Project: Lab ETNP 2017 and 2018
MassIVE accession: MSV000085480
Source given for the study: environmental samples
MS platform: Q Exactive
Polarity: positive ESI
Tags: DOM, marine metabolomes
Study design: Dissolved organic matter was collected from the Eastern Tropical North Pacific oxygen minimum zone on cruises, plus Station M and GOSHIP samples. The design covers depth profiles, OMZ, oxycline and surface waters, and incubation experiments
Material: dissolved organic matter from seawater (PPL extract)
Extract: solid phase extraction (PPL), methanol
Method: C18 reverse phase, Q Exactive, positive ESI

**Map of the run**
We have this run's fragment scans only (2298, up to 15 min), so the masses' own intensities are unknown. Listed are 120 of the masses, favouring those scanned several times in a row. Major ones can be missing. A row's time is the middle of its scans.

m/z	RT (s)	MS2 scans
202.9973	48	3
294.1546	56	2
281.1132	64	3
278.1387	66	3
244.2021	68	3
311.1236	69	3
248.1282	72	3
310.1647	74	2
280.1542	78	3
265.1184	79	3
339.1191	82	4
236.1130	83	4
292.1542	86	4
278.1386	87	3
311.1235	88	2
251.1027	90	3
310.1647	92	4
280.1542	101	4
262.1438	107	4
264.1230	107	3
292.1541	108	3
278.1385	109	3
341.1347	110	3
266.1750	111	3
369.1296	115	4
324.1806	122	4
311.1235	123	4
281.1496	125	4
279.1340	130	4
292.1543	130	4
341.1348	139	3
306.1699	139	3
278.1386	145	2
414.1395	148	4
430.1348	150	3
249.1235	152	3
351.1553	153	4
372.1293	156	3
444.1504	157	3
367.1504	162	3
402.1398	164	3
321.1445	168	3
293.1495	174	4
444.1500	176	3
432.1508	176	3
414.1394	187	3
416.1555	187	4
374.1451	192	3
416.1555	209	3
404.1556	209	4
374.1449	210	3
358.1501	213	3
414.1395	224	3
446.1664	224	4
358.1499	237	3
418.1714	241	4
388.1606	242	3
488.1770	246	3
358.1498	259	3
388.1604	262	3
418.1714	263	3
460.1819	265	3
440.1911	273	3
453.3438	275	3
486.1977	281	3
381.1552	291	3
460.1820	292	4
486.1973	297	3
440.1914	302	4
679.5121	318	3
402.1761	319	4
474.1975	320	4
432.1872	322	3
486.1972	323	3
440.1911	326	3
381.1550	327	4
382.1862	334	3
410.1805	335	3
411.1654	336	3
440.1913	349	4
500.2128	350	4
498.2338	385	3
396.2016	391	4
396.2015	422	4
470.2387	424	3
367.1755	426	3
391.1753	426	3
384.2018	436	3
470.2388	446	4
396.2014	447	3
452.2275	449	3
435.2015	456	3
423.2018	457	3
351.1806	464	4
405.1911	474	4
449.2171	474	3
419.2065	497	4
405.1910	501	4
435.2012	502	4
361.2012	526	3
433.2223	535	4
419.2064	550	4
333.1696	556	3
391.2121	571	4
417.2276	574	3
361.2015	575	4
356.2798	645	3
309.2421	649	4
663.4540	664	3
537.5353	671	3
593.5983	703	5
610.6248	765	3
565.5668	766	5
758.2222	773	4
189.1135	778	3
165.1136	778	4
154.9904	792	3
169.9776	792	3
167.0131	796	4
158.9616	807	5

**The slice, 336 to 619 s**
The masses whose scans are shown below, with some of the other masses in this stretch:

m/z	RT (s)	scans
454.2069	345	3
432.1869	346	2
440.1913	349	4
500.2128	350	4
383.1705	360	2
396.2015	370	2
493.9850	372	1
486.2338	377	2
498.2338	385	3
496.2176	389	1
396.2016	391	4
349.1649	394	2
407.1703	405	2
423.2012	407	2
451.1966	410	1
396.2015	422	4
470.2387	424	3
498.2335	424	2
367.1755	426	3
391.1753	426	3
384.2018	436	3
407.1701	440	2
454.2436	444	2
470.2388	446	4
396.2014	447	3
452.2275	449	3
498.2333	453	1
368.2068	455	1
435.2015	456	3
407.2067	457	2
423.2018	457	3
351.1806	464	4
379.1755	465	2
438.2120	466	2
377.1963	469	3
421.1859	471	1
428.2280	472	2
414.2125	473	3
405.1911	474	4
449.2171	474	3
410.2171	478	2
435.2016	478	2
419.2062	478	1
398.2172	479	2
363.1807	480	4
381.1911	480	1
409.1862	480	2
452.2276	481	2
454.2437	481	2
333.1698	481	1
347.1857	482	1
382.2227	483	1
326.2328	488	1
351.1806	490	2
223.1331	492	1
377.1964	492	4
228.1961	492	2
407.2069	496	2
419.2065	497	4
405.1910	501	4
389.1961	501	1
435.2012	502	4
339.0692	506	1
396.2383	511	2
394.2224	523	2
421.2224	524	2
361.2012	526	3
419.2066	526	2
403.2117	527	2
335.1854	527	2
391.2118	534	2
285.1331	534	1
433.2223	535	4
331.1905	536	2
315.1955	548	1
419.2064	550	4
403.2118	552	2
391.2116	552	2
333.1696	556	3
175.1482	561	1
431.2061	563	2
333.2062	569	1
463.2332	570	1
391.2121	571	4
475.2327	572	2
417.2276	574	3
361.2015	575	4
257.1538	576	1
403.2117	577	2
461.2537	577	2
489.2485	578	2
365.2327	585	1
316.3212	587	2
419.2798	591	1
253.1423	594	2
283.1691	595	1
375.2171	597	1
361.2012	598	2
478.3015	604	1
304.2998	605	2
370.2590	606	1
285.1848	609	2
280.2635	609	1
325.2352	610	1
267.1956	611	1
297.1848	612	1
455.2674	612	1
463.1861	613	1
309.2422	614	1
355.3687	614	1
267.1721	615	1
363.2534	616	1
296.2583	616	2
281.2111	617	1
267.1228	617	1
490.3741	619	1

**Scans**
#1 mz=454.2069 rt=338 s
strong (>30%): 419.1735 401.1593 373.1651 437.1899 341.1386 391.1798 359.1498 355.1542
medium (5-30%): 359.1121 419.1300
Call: Likely formula C22H28O9 ([M+NH4]+, ion C22H32NO9+). Likely class: Prenol lipids.
Peak formulas, by exact mass: 341.1386 = C20H21O5+; 355.1542 = C21H23O5+; 359.1121 = C19H19O7+; 359.1498 = C20H23O6+; 373.1651 = C21H25O6+; 401.1593 = C22H25O7+

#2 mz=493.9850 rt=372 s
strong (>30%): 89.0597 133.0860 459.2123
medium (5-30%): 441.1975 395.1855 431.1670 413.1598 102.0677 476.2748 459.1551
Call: Fragments with one fitting formula: 133.0860 C6H13O3+, 89.0597 C4H9O2+.

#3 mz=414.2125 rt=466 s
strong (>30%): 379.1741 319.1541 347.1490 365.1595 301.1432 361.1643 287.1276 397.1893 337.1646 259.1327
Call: Likely formula C20H28O8 ([M+NH4]+, ion C20H32NO8+).
Peak formulas, by exact mass: 287.1276 = C17H19O4+; 301.1432 = C18H21O4+; 319.1541 = C18H23O5+; 337.1646 = C18H25O6+; 347.1490 = C19H23O6+; 361.1643 = C20H25O6+; 365.1595 = C19H25O7+; 379.1741 = C20H27O7+

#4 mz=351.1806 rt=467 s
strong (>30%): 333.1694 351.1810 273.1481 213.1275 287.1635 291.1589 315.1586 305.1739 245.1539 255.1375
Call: The ion is C19H27O6+.
Peak formulas, by exact mass: 213.1275 = C15H17O+; 245.1539 = C16H21O2+; 255.1375 = C17H19O2+; 273.1481 = C17H21O3+; 287.1635 = C18H23O3+; 291.1589 = C17H23O4+; 305.1739 = C18H25O4+; 315.1586 = C19H23O4+; 333.1694 = C19H25O5+; 351.1810 = precursor

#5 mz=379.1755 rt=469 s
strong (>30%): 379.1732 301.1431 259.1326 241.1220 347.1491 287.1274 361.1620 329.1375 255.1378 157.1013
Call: The ion is C20H27O7+.
Peak formulas, by exact mass: 157.1013 = C12H13+; 241.1220 = C16H17O2+; 255.1378 = C17H19O2+; 259.1326 = C16H19O3+; 287.1274 = C17H19O4+; 301.1431 = C18H21O4+; 329.1375 = C19H21O5+; 347.1491 = C19H23O6+; 379.1732 = precursor

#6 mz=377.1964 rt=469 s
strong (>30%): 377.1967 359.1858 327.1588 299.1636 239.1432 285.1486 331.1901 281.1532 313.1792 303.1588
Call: The ion is C21H29O6+.
Peak formulas, by exact mass: 239.1432 = C17H19O+; 281.1532 = C19H21O2+; 285.1486 = C18H21O3+; 299.1636 = C19H23O3+; 303.1588 = C18H23O4+; 313.1792 = C20H25O3+; 327.1588 = C20H23O4+; 331.1901 = C20H27O4+; 359.1858 = C21H27O5+; 377.1967 = precursor

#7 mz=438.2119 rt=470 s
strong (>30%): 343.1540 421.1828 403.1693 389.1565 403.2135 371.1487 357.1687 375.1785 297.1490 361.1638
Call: Likely formula C22H28O8 ([M+NH4]+, ion C22H32NO8+). Likely class: Prenol lipids.
Peak formulas, by exact mass: 297.1490 = C19H21O3+; 343.1540 = C20H23O5+; 357.1687 = C21H25O5+; 361.1638 = C20H25O6+; 371.1487 = C21H23O6+; 375.1785 = C21H27O6+

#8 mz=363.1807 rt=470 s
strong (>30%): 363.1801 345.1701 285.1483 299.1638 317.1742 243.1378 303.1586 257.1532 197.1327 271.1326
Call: The ion is C20H27O6+.
Peak formulas, by exact mass: 197.1327 = C15H17+; 243.1378 = C16H19O2+; 257.1532 = C17H21O2+; 271.1326 = C17H19O3+; 285.1483 = C18H21O3+; 299.1638 = C19H23O3+; 303.1586 = C18H23O4+; 317.1742 = C19H25O4+; 345.1701 = C20H25O5+; 363.1801 = precursor

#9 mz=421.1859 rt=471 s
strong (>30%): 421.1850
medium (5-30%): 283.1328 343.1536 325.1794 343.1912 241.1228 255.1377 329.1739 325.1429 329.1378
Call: The ion is C22H29O8+.
Peak formulas, by exact mass: 241.1228 = C16H17O2+; 255.1377 = C17H19O2+; 283.1328 = C18H19O3+; 325.1429 = C20H21O4+; 325.1794 = C21H25O3+; 329.1378 = C19H21O5+; 329.1739 = C20H25O4+; 343.1536 = C20H23O5+; 343.1912 = C21H27O4+; 421.1850 = precursor

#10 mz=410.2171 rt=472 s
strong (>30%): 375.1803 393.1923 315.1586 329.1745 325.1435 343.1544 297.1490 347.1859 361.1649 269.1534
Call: Likely formula C21H28O7 ([M+NH4]+, ion C21H32NO7+).
Peak formulas, by exact mass: 269.1534 = C18H21O2+; 297.1490 = C19H21O3+; 315.1586 = C19H23O4+; 325.1435 = C20H21O4+; 329.1745 = C20H25O4+; 343.1544 = C20H23O5+; 347.1859 = C20H27O5+; 361.1649 = C20H25O6+; 375.1803 = C21H27O6+; 393.1923 = C21H29O7+

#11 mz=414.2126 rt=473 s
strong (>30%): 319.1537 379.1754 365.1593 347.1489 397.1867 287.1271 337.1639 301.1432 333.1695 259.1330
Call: Likely formula C20H28O8 ([M+NH4]+, ion C20H32NO8+).
Peak formulas, by exact mass: 287.1271 = C17H19O4+; 301.1432 = C18H21O4+; 319.1537 = C18H23O5+; 333.1695 = C19H25O5+; 337.1639 = C18H25O6+; 347.1489 = C19H23O6+; 365.1593 = C19H25O7+; 379.1754 = C20H27O7+; 397.1867 = C20H29O8+

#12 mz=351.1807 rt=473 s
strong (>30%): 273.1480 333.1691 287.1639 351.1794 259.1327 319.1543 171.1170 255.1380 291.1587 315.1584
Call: The ion is C19H27O6+.
Peak formulas, by exact mass: 171.1170 = C13H15+; 255.1380 = C17H19O2+; 259.1327 = C16H19O3+; 273.1480 = C17H21O3+; 287.1639 = C18H23O3+; 291.1587 = C17H23O4+; 315.1584 = C19H23O4+; 319.1543 = C18H23O5+; 333.1691 = C19H25O5+; 351.1794 = precursor

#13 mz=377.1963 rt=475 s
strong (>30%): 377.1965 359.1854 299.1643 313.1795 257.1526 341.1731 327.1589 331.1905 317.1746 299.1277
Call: The ion is C21H29O6+.
Peak formulas, by exact mass: 257.1526 = C17H21O2+; 299.1277 = C18H19O4+; 299.1643 = C19H23O3+; 313.1795 = C20H25O3+; 317.1746 = C19H25O4+; 327.1589 = C20H23O4+; 331.1905 = C20H27O4+; 359.1854 = C21H27O5+; 377.1965 = precursor

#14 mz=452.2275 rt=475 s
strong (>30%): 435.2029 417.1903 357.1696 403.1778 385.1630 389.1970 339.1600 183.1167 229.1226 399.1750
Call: The ion is C23H34NO8+.
Peak formulas, by exact mass: 183.1167 = C14H15+; 229.1226 = C15H17O2+; 339.1600 = C21H23O4+; 357.1696 = C21H25O5+; 385.1630 = C22H25O6+; 389.1970 = C22H29O6+; 417.1903 = C23H29O7+; 435.2029 = C23H31O8+

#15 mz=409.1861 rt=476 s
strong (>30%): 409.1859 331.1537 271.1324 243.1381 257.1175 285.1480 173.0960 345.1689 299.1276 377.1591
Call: The ion is C21H29O8+.
Peak formulas, by exact mass: 173.0960 = C12H13O+; 243.1381 = C16H19O2+; 257.1175 = C16H17O3+; 271.1324 = C17H19O3+; 285.1480 = C18H21O3+; 299.1276 = C18H19O4+; 331.1537 = C19H23O5+; 345.1689 = C20H25O5+; 377.1591 = C20H25O7+; 409.1859 = precursor

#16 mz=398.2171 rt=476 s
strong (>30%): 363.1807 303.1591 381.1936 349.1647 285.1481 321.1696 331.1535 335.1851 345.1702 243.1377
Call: Likely formula C20H28O7 ([M+NH4]+, ion C20H32NO7+).
Peak formulas, by exact mass: 285.1481 = C18H21O3+; 303.1591 = C18H23O4+; 321.1696 = C18H25O5+; 331.1535 = C19H23O5+; 335.1851 = C19H27O5+; 345.1702 = C20H25O5+; 349.1647 = C19H25O6+; 363.1807 = C20H27O6+

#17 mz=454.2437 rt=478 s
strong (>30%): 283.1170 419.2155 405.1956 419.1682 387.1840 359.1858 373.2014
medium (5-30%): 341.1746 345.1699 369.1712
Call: Likely formula C23H32O8 ([M+NH4]+, ion C23H36NO8+). Likely class: Prenol lipids.
Peak formulas, by exact mass: 283.1170 = C14H19O6+; 341.1746 = C21H25O4+; 345.1699 = C20H25O5+; 359.1858 = C21H27O5+; 369.1712 = C22H25O5+; 373.2014 = C22H29O5+

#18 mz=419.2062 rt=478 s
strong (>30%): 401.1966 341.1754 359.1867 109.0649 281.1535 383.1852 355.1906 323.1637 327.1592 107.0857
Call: The ion is C23H31O7+.
Peak formulas, by exact mass: 107.0857 = C8H11+; 109.0649 = C7H9O+; 281.1535 = C19H21O2+; 323.1637 = C21H23O3+; 327.1592 = C20H23O4+; 341.1754 = C21H25O4+; 355.1906 = C22H27O4+; 359.1867 = C21H27O5+; 383.1852 = C23H27O5+; 401.1966 = C23H29O6+

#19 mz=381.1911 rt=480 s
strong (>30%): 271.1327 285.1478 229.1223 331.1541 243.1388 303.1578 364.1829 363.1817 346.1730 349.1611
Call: Appears at about the same time as scan 16, and the two masses fit one molecule, C20H28O7, as [M+NH4]+ there and [M+H]+ here. That would make the ion C20H29O7+.
Peak formulas, by exact mass: 229.1223 = C15H17O2+; 243.1388 = C16H19O2+; 271.1327 = C17H19O3+; 285.1478 = C18H21O3+; 303.1578 = C18H23O4+; 331.1541 = C19H23O5+; 363.1817 = C20H27O6+

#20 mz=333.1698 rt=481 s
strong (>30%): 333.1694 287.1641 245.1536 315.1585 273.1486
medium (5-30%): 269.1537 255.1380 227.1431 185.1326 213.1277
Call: The ion is C19H25O5+.
Peak formulas, by exact mass: 185.1326 = C14H17+; 213.1277 = C15H17O+; 227.1431 = C16H19O+; 245.1536 = C16H21O2+; 255.1380 = C17H19O2+; 269.1537 = C18H21O2+; 273.1486 = C17H21O3+; 287.1641 = C18H23O3+; 315.1585 = C19H23O4+; 333.1694 = precursor

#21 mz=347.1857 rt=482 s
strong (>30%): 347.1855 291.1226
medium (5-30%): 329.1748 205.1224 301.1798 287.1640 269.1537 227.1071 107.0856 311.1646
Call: The ion is C20H27O5+.
Peak formulas, by exact mass: 107.0856 = C8H11+; 205.1224 = C13H17O2+; 227.1071 = C15H15O2+; 269.1537 = C18H21O2+; 287.1640 = C18H23O3+; 291.1226 = C16H19O5+; 301.1798 = C19H25O3+; 311.1646 = C20H23O3+; 329.1748 = C20H25O4+; 347.1855 = precursor

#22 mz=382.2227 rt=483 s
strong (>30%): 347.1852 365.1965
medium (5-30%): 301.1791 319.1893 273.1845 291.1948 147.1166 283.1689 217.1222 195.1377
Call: Likely formula C20H28O6 ([M+NH4]+, ion C20H32NO6+).
Peak formulas, by exact mass: 147.1166 = C11H15+; 195.1377 = C12H19O2+; 217.1222 = C14H17O2+; 273.1845 = C18H25O2+; 283.1689 = C19H23O2+; 291.1948 = C18H27O3+; 301.1791 = C19H25O3+; 319.1893 = C19H27O4+; 347.1852 = C20H27O5+; 365.1965 = C20H29O6+

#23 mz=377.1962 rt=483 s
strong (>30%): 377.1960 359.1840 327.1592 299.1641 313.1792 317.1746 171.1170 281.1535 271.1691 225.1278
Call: The ion is C21H29O6+.
Peak formulas, by exact mass: 171.1170 = C13H15+; 225.1278 = C16H17O+; 271.1691 = C18H23O2+; 281.1535 = C19H21O2+; 299.1641 = C19H23O3+; 313.1792 = C20H25O3+; 317.1746 = C19H25O4+; 327.1592 = C20H23O4+; 359.1840 = C21H27O5+; 377.1960 = precursor

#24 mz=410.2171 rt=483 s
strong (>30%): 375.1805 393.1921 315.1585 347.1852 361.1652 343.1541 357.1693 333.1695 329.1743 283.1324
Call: Likely formula C21H28O7 ([M+NH4]+, ion C21H32NO7+).
Peak formulas, by exact mass: 283.1324 = C18H19O3+; 315.1585 = C19H23O4+; 329.1743 = C20H25O4+; 333.1695 = C19H25O5+; 343.1541 = C20H23O5+; 347.1852 = C20H27O5+; 357.1693 = C21H25O5+; 361.1652 = C20H25O6+; 375.1805 = C21H27O6+; 393.1921 = C21H29O7+

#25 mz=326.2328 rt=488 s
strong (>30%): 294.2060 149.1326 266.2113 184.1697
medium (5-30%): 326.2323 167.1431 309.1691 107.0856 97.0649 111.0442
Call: The ion is C18H32NO4+.
Peak formulas, by exact mass: 97.0649 = C6H9O+; 107.0856 = C8H11+; 111.0442 = C6H7O2+; 149.1326 = C11H17+; 167.1431 = C11H19O+; 184.1697 = C11H22NO+; 266.2113 = C16H28NO2+; 294.2060 = C17H28NO3+; 326.2323 = precursor

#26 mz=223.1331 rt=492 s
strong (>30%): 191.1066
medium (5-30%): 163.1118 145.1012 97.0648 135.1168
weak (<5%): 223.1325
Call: The ion is C13H19O3+.
Peak formulas, by exact mass: 97.0648 = C6H9O+; 135.1168 = C10H15+; 145.1012 = C11H13+; 163.1118 = C11H15O+; 191.1066 = C12H15O2+; 223.1325 = precursor

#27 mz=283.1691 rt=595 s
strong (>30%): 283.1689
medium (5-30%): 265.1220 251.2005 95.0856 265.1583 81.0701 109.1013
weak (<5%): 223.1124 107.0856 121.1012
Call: Best ion formula, uncertain: C19H23O2+.
Peak formulas, by exact mass: 81.0701 = C6H9+; 95.0856 = C7H11+; 107.0856 = C8H11+; 109.1013 = C8H13+; 121.1012 = C9H13+; 223.1124 = C16H15O+; 265.1583 = C19H21O+; 283.1689 = precursor

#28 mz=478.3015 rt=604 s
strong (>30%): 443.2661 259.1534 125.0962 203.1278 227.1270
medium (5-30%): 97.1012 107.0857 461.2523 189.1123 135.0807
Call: Best ion formula, uncertain: C23H44NO9+.
Peak formulas, by exact mass: 97.1012 = C7H13+; 107.0857 = C8H11+; 125.0962 = C8H13O+; 135.0807 = C9H11O+; 189.1123 = C9H17O4+; 203.1278 = C10H19O4+; 227.1270 = C12H19O4+; 259.1534 = C13H23O5+; 443.2661 = C23H39O8+

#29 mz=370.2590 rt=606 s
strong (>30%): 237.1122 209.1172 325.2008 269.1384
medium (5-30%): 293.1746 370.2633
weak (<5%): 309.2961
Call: Best ion formula, uncertain: C20H36NO5+.
Peak formulas, by exact mass: 209.1172 = C12H17O3+; 269.1384 = C14H21O5+; 293.1746 = C17H25O4+; 325.2008 = C18H29O5+; 370.2633 = precursor

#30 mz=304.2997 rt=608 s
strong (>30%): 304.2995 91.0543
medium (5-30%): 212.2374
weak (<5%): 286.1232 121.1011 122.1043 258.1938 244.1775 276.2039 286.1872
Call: The ion is C21H38N+. Likely class: Benzene and substituted derivatives. This scan alone may not settle the call.
Peak formulas, by exact mass: 91.0543 = C7H7+; 121.1011 = C9H13+; 212.2374 = C14H30N+; 304.2995 = precursor

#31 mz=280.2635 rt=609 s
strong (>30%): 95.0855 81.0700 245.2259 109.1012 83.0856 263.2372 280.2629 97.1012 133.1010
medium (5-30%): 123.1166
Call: Probably FA 18:2 amide, C18H33NO, as [M+H]+.
Peak formulas, by exact mass: 81.0700 = C6H9+; 83.0856 = C6H11+; 95.0855 = C7H11+; 97.1012 = C7H13+; 109.1012 = C8H13+; 123.1166 = C9H15+; 133.1010 = C10H13+; 245.2259 = C18H29+; 263.2372 = C18H31O+; 280.2629 = precursor

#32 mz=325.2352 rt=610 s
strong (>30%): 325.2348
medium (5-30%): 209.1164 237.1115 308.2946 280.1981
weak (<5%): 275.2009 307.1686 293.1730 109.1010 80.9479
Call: Best ion formula, uncertain: C17H34NaO4+. Another ion of the same compound would help confirm this.

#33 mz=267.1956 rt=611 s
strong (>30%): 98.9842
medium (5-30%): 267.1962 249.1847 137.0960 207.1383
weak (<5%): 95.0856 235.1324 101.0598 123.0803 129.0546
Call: The ion is C16H27O3+. Some main peaks are unassigned, so the spectrum may be mixed.

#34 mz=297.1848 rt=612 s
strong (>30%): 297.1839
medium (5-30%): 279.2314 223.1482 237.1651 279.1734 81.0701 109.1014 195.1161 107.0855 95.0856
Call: The ion is C20H25O2+.
Candidates for C20H26O3 [M+H-H2O]+, with the chance of each: 4-Oxoretinoic acid, CC(C=CC1=C(C)C(=O)CCC1(C)C)=CC=CC(C)=CC(=O)O: 0.16; not listed: 0.84
Peak formulas, by exact mass: 81.0701 = C6H9+; 95.0856 = C7H11+; 107.0855 = C8H11+; 109.1014 = C8H13+; 195.1161 = C15H15+; 223.1482 = C17H19+; 279.1734 = C20H23O+; 297.1839 = precursor

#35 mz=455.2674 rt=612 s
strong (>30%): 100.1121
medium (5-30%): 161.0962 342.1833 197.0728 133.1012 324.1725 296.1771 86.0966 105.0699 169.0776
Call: Fragments with one fitting formula: 133.1012 C10H13+, 105.0699 C8H9+, 100.1121 C6H14N+, 86.0966 C5H12N+.

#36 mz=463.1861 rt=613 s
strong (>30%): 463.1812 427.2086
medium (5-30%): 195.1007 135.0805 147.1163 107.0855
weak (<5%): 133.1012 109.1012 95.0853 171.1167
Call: Mass differences fit HCl to 427.2086. Fragments with one fitting formula: 171.1167 C13H15+, 147.1163 C11H15+, 135.0805 C9H11O+, 133.1012 C10H13+, 109.1012 C8H13+, 107.0855 C8H11+, 95.0853 C7H11+.

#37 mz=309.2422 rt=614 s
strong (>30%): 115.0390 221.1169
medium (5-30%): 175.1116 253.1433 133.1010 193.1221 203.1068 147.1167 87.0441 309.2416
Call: Best ion formula, uncertain: C19H33O3+.
Peak formulas, by exact mass: 87.0441 = C4H7O2+; 115.0390 = C5H7O3+; 133.1010 = C10H13+; 147.1167 = C11H15+; 193.1221 = C12H17O2+; 309.2416 = precursor

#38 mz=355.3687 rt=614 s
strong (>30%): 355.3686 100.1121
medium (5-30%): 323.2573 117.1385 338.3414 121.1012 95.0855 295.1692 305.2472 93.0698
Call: Tentatively N-(6-aminohexyl)hexadecanamide, CCCCCCCCCCCCCCCC(=O)NCCCCCCN or a related isomer (C22H46N2O, [M+H]+).
Candidates for C22H46N2O [M+H]+, with the chance of each: N-(6-aminohexyl)hexadecanamide, CCCCCCCCCCCCCCCC(=O)NCCCCCCN: 0.23; not listed: 0.77
Peak formulas, by exact mass: 93.0698 = C7H9+; 95.0855 = C7H11+; 100.1121 = C6H14N+; 117.1385 = C6H17N2+; 121.1012 = C9H13+; 338.3414 = C22H44NO+; 355.3686 = precursor

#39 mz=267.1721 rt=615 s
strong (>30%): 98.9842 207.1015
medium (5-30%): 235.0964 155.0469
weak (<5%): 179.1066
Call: [M+H]+ of C12H27O4P; best candidate, uncertain: Tributyl phosphate, CCCCOP(=O)(OCCCC)OCCCC. Likely class: Organic phosphoric acids and derivatives.
Candidates for C12H27O4P [M+H]+, with the chance of each: Tributyl phosphate, CCCCOP(=O)(OCCCC)OCCCC: 0.63; Triisobutyl phosphate, CC(C)COP(=O)(OCC(C)C)OCC(C)C: 0.08; not listed: 0.29
Peak formulas, by exact mass: 98.9842 = H4O4P+; 155.0469 = C4H12O4P+

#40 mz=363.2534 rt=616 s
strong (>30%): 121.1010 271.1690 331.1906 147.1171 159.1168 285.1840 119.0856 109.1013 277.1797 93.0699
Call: Likely formula C22H34O4 ([M+H]+, ion C22H35O4+).
Peak formulas, by exact mass: 93.0699 = C7H9+; 109.1013 = C8H13+; 119.0856 = C9H11+; 121.1010 = C9H13+; 147.1171 = C11H15+; 159.1168 = C12H15+; 277.1797 = C17H25O3+; 285.1840 = C19H25O2+

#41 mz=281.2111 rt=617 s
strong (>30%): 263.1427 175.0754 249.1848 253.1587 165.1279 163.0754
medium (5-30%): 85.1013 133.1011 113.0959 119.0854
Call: Best ion formula, uncertain: C17H29O3+.
Peak formulas, by exact mass: 85.1013 = C6H13+; 113.0959 = C7H13O+; 119.0854 = C9H11+; 133.1011 = C10H13+; 165.1279 = C11H17O+; 249.1848 = C16H25O2+

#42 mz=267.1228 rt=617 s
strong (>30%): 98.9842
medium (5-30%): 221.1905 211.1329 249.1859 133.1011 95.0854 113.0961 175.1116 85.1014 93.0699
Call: The ion is C14H19O5+. This scan alone may not settle the call.

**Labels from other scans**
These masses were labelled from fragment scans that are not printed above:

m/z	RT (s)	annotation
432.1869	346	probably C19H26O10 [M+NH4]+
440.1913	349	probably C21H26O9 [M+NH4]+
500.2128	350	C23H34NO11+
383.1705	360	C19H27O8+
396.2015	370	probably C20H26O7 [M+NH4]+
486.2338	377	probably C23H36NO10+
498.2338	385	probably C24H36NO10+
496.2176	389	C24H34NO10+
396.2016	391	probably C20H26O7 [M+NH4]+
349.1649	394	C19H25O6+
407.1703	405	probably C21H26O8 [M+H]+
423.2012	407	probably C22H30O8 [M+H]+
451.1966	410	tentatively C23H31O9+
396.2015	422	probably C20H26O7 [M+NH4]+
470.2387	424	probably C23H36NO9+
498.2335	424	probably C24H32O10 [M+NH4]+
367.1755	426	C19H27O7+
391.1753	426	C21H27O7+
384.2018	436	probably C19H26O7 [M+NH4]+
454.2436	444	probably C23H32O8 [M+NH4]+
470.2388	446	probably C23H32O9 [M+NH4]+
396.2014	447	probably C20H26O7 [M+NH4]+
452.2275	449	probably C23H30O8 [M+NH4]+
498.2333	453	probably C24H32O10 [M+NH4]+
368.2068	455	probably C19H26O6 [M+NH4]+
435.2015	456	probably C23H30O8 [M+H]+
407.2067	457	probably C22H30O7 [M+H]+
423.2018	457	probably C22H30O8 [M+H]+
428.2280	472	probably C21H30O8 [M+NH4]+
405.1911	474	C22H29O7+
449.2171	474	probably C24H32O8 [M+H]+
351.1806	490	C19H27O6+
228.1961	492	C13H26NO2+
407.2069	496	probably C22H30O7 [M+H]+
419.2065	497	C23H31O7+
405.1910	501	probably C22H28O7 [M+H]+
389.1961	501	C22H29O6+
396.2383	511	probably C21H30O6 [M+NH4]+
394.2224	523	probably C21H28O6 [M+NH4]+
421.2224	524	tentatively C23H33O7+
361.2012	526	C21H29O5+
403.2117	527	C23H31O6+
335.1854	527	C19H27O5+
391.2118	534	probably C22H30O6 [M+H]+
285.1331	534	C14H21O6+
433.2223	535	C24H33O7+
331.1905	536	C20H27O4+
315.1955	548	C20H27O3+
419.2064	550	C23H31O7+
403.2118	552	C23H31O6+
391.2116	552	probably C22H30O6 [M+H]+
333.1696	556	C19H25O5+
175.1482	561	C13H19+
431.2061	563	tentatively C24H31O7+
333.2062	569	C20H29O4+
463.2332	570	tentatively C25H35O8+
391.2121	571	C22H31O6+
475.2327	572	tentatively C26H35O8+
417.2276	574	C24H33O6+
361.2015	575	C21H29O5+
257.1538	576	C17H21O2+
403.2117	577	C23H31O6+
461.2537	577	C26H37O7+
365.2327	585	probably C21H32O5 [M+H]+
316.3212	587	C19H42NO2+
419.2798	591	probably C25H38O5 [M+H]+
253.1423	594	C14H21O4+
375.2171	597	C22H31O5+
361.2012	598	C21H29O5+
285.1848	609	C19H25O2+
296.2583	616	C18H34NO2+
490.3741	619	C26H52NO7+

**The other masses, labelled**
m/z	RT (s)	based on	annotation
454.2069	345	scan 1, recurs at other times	probably C22H28O9 [M+NH4]+ (perhaps background, or a peak's tail)
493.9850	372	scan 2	unassigned
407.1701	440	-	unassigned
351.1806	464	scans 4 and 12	C19H27O6+
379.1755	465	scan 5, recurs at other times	C20H27O7+ (perhaps background, or a peak's tail)
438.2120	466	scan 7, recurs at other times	probably C22H28O8 [M+NH4]+ (perhaps background, or a peak's tail)
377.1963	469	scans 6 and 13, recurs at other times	C21H29O6+ (perhaps background, or a peak's tail)
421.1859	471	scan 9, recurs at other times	C22H29O8+ (perhaps background, or a peak's tail)
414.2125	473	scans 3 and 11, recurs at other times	probably C20H28O8 [M+NH4]+ (perhaps background, or a peak's tail)
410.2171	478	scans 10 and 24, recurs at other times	probably C21H28O7 [M+NH4]+ (perhaps background, or a peak's tail)
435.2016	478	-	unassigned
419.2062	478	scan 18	C23H31O7+
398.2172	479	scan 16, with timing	probably [M+NH4]+ of the molecule that gives 381.1911 (C20H28O7)
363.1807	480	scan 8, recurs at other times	C20H27O6+ (perhaps background, or a peak's tail)
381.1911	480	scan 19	probably C20H28O7 [M+H]+
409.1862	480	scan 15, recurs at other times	C21H29O8+ (perhaps background, or a peak's tail)
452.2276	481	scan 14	C23H34NO8+
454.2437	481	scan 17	probably C23H32O8 [M+NH4]+
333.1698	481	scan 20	C19H25O5+
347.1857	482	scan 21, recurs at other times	C20H27O5+ (perhaps background, or a peak's tail)
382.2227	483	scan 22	probably C20H28O6 [M+NH4]+
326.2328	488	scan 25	C18H32NO4+
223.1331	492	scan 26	C13H19O3+
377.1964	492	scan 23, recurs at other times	C21H29O6+ (perhaps background, or a peak's tail)
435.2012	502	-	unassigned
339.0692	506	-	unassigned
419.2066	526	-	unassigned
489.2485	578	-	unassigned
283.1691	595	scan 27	tentatively C19H23O2+
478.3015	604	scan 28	tentatively C23H44NO9+
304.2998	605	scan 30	probably C21H38N+
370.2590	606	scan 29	tentatively C20H36NO5+
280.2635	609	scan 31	likely FA 18:2 amide, C18H33NO [M+H]+
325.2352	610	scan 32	tentatively C17H34NaO4+
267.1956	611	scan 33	probably C16H27O3+ (the spectrum may be mixed)
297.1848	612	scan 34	C20H25O2+
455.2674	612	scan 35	unassigned
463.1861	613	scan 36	unassigned
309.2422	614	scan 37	tentatively C19H33O3+
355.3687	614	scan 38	tentatively N-(6-aminohexyl)hexadecanamide or an isomer, C22H46N2O [M+H]+, usually a lab contaminant
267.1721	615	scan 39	tentatively Tributyl phosphate, C12H27O4P [M+H]+, usually a lab contaminant
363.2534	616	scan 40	probably C22H34O4 [M+H]+
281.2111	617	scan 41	tentatively C17H29O3+
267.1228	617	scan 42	probably C14H19O5+

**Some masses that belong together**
- At 480 s, 2 masses probably come from one molecule, C20H28O7: 381.1911 [M+H]+ and 398.2172 [M+NH4]+.